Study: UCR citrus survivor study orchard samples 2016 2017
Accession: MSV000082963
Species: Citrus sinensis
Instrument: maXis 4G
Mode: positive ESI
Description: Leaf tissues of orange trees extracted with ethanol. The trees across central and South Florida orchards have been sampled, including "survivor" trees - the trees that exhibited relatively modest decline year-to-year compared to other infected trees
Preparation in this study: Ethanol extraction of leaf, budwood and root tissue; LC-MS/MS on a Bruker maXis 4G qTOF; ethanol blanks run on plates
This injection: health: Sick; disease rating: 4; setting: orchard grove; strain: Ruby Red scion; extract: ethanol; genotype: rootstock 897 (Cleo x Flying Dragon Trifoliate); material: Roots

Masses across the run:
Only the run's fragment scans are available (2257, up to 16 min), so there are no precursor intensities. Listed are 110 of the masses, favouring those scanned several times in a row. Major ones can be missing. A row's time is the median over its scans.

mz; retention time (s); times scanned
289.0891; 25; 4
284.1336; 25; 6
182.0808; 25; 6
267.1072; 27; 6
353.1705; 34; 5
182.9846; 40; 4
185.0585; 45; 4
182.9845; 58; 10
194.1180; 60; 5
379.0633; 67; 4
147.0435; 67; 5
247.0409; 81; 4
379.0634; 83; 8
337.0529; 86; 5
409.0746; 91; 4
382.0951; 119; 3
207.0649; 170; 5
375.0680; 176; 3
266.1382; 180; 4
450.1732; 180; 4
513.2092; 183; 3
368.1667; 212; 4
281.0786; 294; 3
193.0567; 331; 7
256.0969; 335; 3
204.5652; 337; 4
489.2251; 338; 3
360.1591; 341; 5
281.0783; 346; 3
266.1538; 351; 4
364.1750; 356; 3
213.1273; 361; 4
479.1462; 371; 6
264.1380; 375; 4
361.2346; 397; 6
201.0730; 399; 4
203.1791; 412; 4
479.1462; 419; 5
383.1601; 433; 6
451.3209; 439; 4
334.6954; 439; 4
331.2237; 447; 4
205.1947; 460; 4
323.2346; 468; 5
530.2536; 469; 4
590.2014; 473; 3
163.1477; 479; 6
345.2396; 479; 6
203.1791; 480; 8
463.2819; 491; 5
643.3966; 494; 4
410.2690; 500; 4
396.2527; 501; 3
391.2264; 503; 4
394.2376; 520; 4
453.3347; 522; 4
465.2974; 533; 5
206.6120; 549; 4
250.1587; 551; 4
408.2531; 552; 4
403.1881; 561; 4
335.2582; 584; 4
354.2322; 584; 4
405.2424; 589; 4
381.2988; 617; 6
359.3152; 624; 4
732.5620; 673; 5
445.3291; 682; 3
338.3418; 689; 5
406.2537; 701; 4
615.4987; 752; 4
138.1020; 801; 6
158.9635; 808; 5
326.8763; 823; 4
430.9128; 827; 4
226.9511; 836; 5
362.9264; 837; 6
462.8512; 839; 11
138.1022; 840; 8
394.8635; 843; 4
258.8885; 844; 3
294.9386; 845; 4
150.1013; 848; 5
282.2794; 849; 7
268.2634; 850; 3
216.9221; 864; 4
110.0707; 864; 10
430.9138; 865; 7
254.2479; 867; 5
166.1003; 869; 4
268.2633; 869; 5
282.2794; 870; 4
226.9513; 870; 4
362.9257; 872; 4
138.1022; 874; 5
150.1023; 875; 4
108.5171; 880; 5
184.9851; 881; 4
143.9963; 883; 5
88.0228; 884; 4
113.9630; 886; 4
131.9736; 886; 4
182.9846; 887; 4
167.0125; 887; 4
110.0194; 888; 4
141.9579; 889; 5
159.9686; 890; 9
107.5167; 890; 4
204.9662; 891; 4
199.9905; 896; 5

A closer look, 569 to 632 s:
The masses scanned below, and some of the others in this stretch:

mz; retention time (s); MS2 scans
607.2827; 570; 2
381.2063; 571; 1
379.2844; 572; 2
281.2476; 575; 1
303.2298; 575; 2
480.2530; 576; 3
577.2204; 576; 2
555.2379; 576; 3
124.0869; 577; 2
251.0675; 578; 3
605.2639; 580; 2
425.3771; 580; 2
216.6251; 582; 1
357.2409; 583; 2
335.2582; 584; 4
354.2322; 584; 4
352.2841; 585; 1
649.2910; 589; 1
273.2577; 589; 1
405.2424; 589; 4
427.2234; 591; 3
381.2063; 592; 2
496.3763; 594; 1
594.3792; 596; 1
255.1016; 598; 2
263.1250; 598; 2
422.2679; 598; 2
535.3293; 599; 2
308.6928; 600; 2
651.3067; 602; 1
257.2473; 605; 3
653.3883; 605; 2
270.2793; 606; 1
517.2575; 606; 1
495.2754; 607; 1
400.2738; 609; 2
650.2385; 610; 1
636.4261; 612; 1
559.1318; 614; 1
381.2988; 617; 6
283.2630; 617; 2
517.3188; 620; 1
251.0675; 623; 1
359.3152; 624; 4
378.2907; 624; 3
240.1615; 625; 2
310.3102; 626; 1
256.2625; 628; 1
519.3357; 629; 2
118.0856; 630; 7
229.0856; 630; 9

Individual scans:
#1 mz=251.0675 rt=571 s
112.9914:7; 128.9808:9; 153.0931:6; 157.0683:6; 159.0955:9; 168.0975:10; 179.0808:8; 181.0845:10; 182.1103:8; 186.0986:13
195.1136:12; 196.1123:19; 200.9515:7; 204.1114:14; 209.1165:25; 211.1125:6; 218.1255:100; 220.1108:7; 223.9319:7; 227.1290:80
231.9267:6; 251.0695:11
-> The ion is C14H12NaO3+. Another ion of the same compound would help confirm this. Much of the strong signal is not assigned to this ion.

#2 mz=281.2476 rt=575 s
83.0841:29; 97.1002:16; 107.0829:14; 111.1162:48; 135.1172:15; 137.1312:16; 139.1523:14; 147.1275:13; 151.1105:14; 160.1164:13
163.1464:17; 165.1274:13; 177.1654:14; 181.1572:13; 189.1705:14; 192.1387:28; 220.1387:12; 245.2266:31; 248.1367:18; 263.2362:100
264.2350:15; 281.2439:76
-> The ion is C18H33O2+. Estimated probability 1.00.
Annotated peaks: 281.2439: C18H33O2+ (precursor) | 263.2362: C18H31O+ (loss of H2O) | 245.2266: C18H29+ (loss of 2 H2O) | 181.1572: C12H21O+ | 165.1274: C11H17O+ | 163.1464: C12H19+ | 151.1105: C10H15O+ | 137.1312: C10H17+ | 135.1172: C10H15+ | 111.1162: C8H15+ | 97.1002: C7H13+ | 83.0841: C6H11+

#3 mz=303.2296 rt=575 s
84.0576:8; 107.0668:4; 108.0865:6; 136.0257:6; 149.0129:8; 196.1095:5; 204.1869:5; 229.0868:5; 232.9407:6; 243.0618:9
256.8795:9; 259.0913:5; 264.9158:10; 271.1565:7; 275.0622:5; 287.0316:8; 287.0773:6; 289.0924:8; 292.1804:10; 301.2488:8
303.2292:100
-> The ion is C18H32NaO2+. Another ion of the same compound would help confirm this.

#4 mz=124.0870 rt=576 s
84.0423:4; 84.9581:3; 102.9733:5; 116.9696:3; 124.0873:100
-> Best ion formula, uncertain: C6H10N3+.

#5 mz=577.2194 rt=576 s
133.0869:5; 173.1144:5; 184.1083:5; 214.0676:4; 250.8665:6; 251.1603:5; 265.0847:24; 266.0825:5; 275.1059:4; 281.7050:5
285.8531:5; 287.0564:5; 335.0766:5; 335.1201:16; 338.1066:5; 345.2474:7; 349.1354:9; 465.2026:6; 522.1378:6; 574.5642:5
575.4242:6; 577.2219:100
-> The ion is C34H34NaO7+. This scan alone may not settle the call.

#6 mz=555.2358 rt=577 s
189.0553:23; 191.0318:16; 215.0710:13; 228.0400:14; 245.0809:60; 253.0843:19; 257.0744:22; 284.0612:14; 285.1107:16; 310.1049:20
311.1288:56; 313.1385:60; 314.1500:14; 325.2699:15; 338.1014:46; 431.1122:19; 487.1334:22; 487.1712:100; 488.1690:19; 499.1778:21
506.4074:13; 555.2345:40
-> Likely formula C34H34O7 ([M+H]+, ion C34H35O7+). This scan alone may not settle the call. Estimated probability 0.86.
Annotated peaks: 555.2345: C34H35O7+ (precursor) | 499.1778: C30H27O7+ (loss of C4H8) | 487.1712: C29H27O7+ (loss of C5H8) | 431.1122: C25H19O7+ | 311.1288: C19H19O4+ | 285.1107: C17H17O4+ | 253.0843: C16H13O3+ | 245.0809: C14H13O4+ | 215.0710: C13H11O3+ | 191.0318: C10H7O4+ | 189.0553: C11H9O3+

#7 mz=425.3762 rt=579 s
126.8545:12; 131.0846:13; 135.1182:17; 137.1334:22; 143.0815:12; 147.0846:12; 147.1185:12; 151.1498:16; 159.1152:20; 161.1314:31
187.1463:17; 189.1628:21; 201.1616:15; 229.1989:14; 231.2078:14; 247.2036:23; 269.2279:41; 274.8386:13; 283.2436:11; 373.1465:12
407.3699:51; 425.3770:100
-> The ion is C30H49O+.

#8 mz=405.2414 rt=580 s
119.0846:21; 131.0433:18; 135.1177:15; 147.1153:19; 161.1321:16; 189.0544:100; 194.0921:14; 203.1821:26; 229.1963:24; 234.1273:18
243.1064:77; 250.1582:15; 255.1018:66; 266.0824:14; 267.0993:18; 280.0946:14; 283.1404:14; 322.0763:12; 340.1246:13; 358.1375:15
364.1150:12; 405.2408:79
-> Fragments with one fitting formula: 161.1321 C12H17+, 135.1177 C10H15+. No confident formula. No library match.

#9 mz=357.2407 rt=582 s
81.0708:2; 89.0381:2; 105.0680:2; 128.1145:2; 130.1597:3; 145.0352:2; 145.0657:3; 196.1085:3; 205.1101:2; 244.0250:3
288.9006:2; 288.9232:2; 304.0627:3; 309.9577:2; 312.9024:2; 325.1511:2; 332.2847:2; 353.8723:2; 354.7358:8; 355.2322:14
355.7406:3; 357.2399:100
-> The ion is C21H34NaO3+. Another ion of the same compound would help confirm this.

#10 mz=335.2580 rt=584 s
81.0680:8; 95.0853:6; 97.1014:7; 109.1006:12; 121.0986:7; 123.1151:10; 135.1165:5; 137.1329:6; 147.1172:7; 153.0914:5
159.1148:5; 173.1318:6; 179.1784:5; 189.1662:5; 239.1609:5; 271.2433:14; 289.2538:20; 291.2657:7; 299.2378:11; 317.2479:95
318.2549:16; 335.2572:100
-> The ion is C21H35O3+. Estimated probability 0.99.
Annotated peaks: 335.2572: C21H35O3+ (precursor) | 317.2479: C21H33O2+ (loss of H2O) | 299.2378: C21H31O+ (loss of 2 H2O) | 291.2657: C20H35O+ (loss of CO2) | 289.2538: C20H33O+ (loss of CH2O2) | 271.2433: C20H31+ (loss of CH2O2 + H2O) | 179.1784: C13H23+ | 173.1318: C13H17+ | 153.0914: C9H13O2+ | 147.1172: C11H15+ | 137.1329: C10H17+ | 135.1165: C10H15+ | 123.1151: C9H15+ | 109.1006: C8H13+ | 97.1014: C7H13+ | 95.0853: C7H11+

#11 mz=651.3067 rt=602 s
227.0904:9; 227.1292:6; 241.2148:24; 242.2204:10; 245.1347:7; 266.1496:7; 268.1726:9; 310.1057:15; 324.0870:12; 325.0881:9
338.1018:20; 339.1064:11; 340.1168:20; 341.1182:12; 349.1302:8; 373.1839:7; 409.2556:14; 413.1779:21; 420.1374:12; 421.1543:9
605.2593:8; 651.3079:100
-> Mass differences fit C2H6O to 605.2593. No confident formula. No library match.

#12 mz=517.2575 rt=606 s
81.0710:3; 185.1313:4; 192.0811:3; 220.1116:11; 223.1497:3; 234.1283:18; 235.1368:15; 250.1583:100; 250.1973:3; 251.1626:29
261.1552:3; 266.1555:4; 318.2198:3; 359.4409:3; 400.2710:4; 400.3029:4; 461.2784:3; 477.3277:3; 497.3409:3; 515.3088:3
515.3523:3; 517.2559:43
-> Best ion formula, uncertain: C30H38NaO6+. Another ion of the same compound would help confirm this.

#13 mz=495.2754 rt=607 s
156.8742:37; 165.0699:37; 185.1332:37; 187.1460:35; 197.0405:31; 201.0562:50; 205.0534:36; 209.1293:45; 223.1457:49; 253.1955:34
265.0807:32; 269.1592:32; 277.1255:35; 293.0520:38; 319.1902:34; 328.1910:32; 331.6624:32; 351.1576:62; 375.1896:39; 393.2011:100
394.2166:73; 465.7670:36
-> Best ion formula, uncertain: C30H39O6+. This scan alone may not settle the call.

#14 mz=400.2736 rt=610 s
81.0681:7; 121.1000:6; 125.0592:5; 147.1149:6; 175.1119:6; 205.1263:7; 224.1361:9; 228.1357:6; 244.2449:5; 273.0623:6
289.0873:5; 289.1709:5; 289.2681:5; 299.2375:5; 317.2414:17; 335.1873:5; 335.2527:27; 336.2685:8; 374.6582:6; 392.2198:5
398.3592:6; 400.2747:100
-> No confident formula. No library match.

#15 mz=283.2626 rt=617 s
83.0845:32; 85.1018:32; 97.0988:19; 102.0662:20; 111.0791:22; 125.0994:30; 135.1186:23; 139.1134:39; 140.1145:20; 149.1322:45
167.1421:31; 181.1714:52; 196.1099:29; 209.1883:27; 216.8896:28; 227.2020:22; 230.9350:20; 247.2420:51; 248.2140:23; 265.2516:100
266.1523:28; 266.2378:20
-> The ion is C18H35O2+. Much of the strong signal is not assigned to this ion.

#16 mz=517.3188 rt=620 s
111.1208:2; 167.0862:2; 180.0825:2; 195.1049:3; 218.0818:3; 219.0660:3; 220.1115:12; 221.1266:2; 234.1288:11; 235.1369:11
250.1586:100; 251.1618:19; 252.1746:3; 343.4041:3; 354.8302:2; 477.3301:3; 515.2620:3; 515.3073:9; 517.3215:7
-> Likely formula C36H40N2O ([M+H]+, ion C36H41N2O+). Estimated probability 0.74.
Annotated peaks: 517.3215: C36H41N2O+ (precursor) | 250.1586: C18H20N+ | 234.1288: C17H16N+ | 220.1115: C16H14N+

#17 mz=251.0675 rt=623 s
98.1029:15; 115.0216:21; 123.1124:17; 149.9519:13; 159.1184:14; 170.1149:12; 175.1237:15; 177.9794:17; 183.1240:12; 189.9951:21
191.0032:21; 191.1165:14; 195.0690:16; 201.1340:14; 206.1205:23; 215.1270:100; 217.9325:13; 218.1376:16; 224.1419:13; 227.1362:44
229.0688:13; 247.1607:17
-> Best ion formula, uncertain: C14H12NaO3+. Another ion of the same compound would help confirm this. Much of the strong signal is not assigned to this ion.

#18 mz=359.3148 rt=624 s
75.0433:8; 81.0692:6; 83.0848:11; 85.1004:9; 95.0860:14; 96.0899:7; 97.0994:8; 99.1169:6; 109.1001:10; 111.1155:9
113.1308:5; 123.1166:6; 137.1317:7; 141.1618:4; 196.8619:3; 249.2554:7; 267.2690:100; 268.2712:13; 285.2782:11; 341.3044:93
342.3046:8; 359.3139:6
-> The ion is C21H43O4+. Estimated probability 1.00. Class: Glycerolipids.
Annotated peaks: 359.3139: C21H43O4+ (precursor) | 341.3044: C21H41O3+ (loss of H2O) | 285.2782: C18H37O2+ (loss of C3H6O2) | 267.2690: C18H35O+ (loss of C3H8O3) | 249.2554: C18H33+ | 141.1618: C10H21+ | 137.1317: C10H17+ | 123.1166: C9H15+ | 113.1308: C8H17+ | 111.1155: C8H15+ | 109.1001: C8H13+ | 99.1169: C7H15+ | 95.0860: C7H11+ | 85.1004: C6H13+ | 83.0848: C6H11+ | 81.0692: C6H9+ | 75.0433: C3H7O2+

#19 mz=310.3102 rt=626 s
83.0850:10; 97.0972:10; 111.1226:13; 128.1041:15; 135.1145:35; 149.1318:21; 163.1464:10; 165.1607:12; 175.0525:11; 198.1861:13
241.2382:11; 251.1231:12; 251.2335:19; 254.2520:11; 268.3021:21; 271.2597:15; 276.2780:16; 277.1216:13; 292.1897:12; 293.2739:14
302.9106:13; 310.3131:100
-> Fragments with one fitting formula: 83.0850 C6H11+. No confident formula. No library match.

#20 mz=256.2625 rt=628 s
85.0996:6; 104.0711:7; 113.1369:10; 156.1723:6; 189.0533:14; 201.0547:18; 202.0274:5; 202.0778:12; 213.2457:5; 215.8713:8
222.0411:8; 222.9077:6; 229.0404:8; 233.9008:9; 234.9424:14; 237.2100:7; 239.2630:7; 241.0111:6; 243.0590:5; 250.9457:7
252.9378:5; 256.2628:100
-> Best ion formula, uncertain: C16H34NO+. This scan alone may not settle the call.

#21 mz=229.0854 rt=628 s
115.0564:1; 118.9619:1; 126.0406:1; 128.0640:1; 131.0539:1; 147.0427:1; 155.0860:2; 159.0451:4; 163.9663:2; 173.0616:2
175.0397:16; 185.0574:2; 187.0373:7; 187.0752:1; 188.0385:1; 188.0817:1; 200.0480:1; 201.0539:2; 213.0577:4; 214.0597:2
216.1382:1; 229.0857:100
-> Likely formula C14H12O3 ([M+H]+, ion C14H13O3+). Estimated probability 0.80. Class: Coumarins and derivatives. This scan alone may not settle the call.
Annotated peaks: 229.0857: C14H13O3+ (precursor) | 201.0539: C12H9O3+ (loss of C2H4) | 187.0752: C12H11O2+ (loss of C2H2O) | 187.0373: C11H7O3+ (loss of C3H6) | 185.0574: C12H9O2+ (loss of C2H4O) | 175.0397: C10H7O3+ (loss of C4H6) | 155.0860: C12H11+ (loss of C2H2O3) | 147.0427: C9H7O2+ (loss of C5H6O)
Candidates for C14H12O3 [M+H]+, with the chance of each: Seselin, CC1(C)C=Cc2c(ccc3ccc(=O)oc23)O1 8% | angenomalin, C=C(C)C1Cc2c(ccc3ccc(=O)oc23)O1 7% | not listed 85%

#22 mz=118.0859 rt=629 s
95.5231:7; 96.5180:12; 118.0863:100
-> The ion is C5H12NO2+. This scan alone may not settle the call.

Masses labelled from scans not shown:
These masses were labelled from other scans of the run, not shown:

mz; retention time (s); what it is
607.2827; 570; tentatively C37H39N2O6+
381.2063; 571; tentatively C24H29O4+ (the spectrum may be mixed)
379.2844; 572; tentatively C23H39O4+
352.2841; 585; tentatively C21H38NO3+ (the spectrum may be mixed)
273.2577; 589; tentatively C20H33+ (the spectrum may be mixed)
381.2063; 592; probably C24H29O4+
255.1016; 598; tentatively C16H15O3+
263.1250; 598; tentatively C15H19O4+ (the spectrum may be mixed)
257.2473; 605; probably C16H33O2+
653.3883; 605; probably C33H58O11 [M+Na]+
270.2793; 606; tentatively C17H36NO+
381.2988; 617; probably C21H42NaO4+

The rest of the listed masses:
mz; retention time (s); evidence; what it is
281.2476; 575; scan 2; C18H33O2+
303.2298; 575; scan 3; probably C18H32NaO2+
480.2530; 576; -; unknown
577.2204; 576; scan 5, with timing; probably [M+Na]+ of the molecule that gives 555.2379 (C34H34O7)
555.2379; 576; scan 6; probably C34H34O7 [M+H]+
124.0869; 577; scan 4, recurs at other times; tentatively C6H10N3+ (perhaps background, or a peak's tail)
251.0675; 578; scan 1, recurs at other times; probably C14H12NaO3+ (the spectrum may be mixed) (perhaps background, or a peak's tail)
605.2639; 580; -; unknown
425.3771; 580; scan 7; probably C30H49O+
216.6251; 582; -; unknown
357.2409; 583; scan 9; probably C21H34NaO3+
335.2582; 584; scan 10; C21H35O3+
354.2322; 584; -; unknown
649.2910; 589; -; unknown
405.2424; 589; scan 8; unknown
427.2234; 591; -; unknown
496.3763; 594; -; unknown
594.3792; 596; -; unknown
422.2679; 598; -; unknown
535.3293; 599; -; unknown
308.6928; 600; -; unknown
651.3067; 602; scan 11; unknown
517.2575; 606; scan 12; tentatively C30H38NaO6+
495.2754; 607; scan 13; tentatively C30H39O6+
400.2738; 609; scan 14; unknown
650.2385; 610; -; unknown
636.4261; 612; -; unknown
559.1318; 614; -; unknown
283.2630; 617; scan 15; probably C18H35O2+ (the spectrum may be mixed)
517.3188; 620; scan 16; probably C36H40N2O [M+H]+
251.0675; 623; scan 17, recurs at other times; tentatively C14H12NaO3+ (the spectrum may be mixed) (perhaps background, or a peak's tail)
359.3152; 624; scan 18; C21H43O4+
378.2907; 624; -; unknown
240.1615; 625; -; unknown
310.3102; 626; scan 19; unknown
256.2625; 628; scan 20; tentatively C16H34NO+
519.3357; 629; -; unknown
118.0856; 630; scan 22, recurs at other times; probably C5H12NO2+ (perhaps background, or a peak's tail)
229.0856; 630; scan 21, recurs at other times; probably C14H12O3 [M+H]+ (perhaps background, or a peak's tail)

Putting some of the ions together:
- At 576 s, 2 masses probably come from one molecule, C34H34O7: 555.2379 [M+H]+ and 577.2204 [M+Na]+.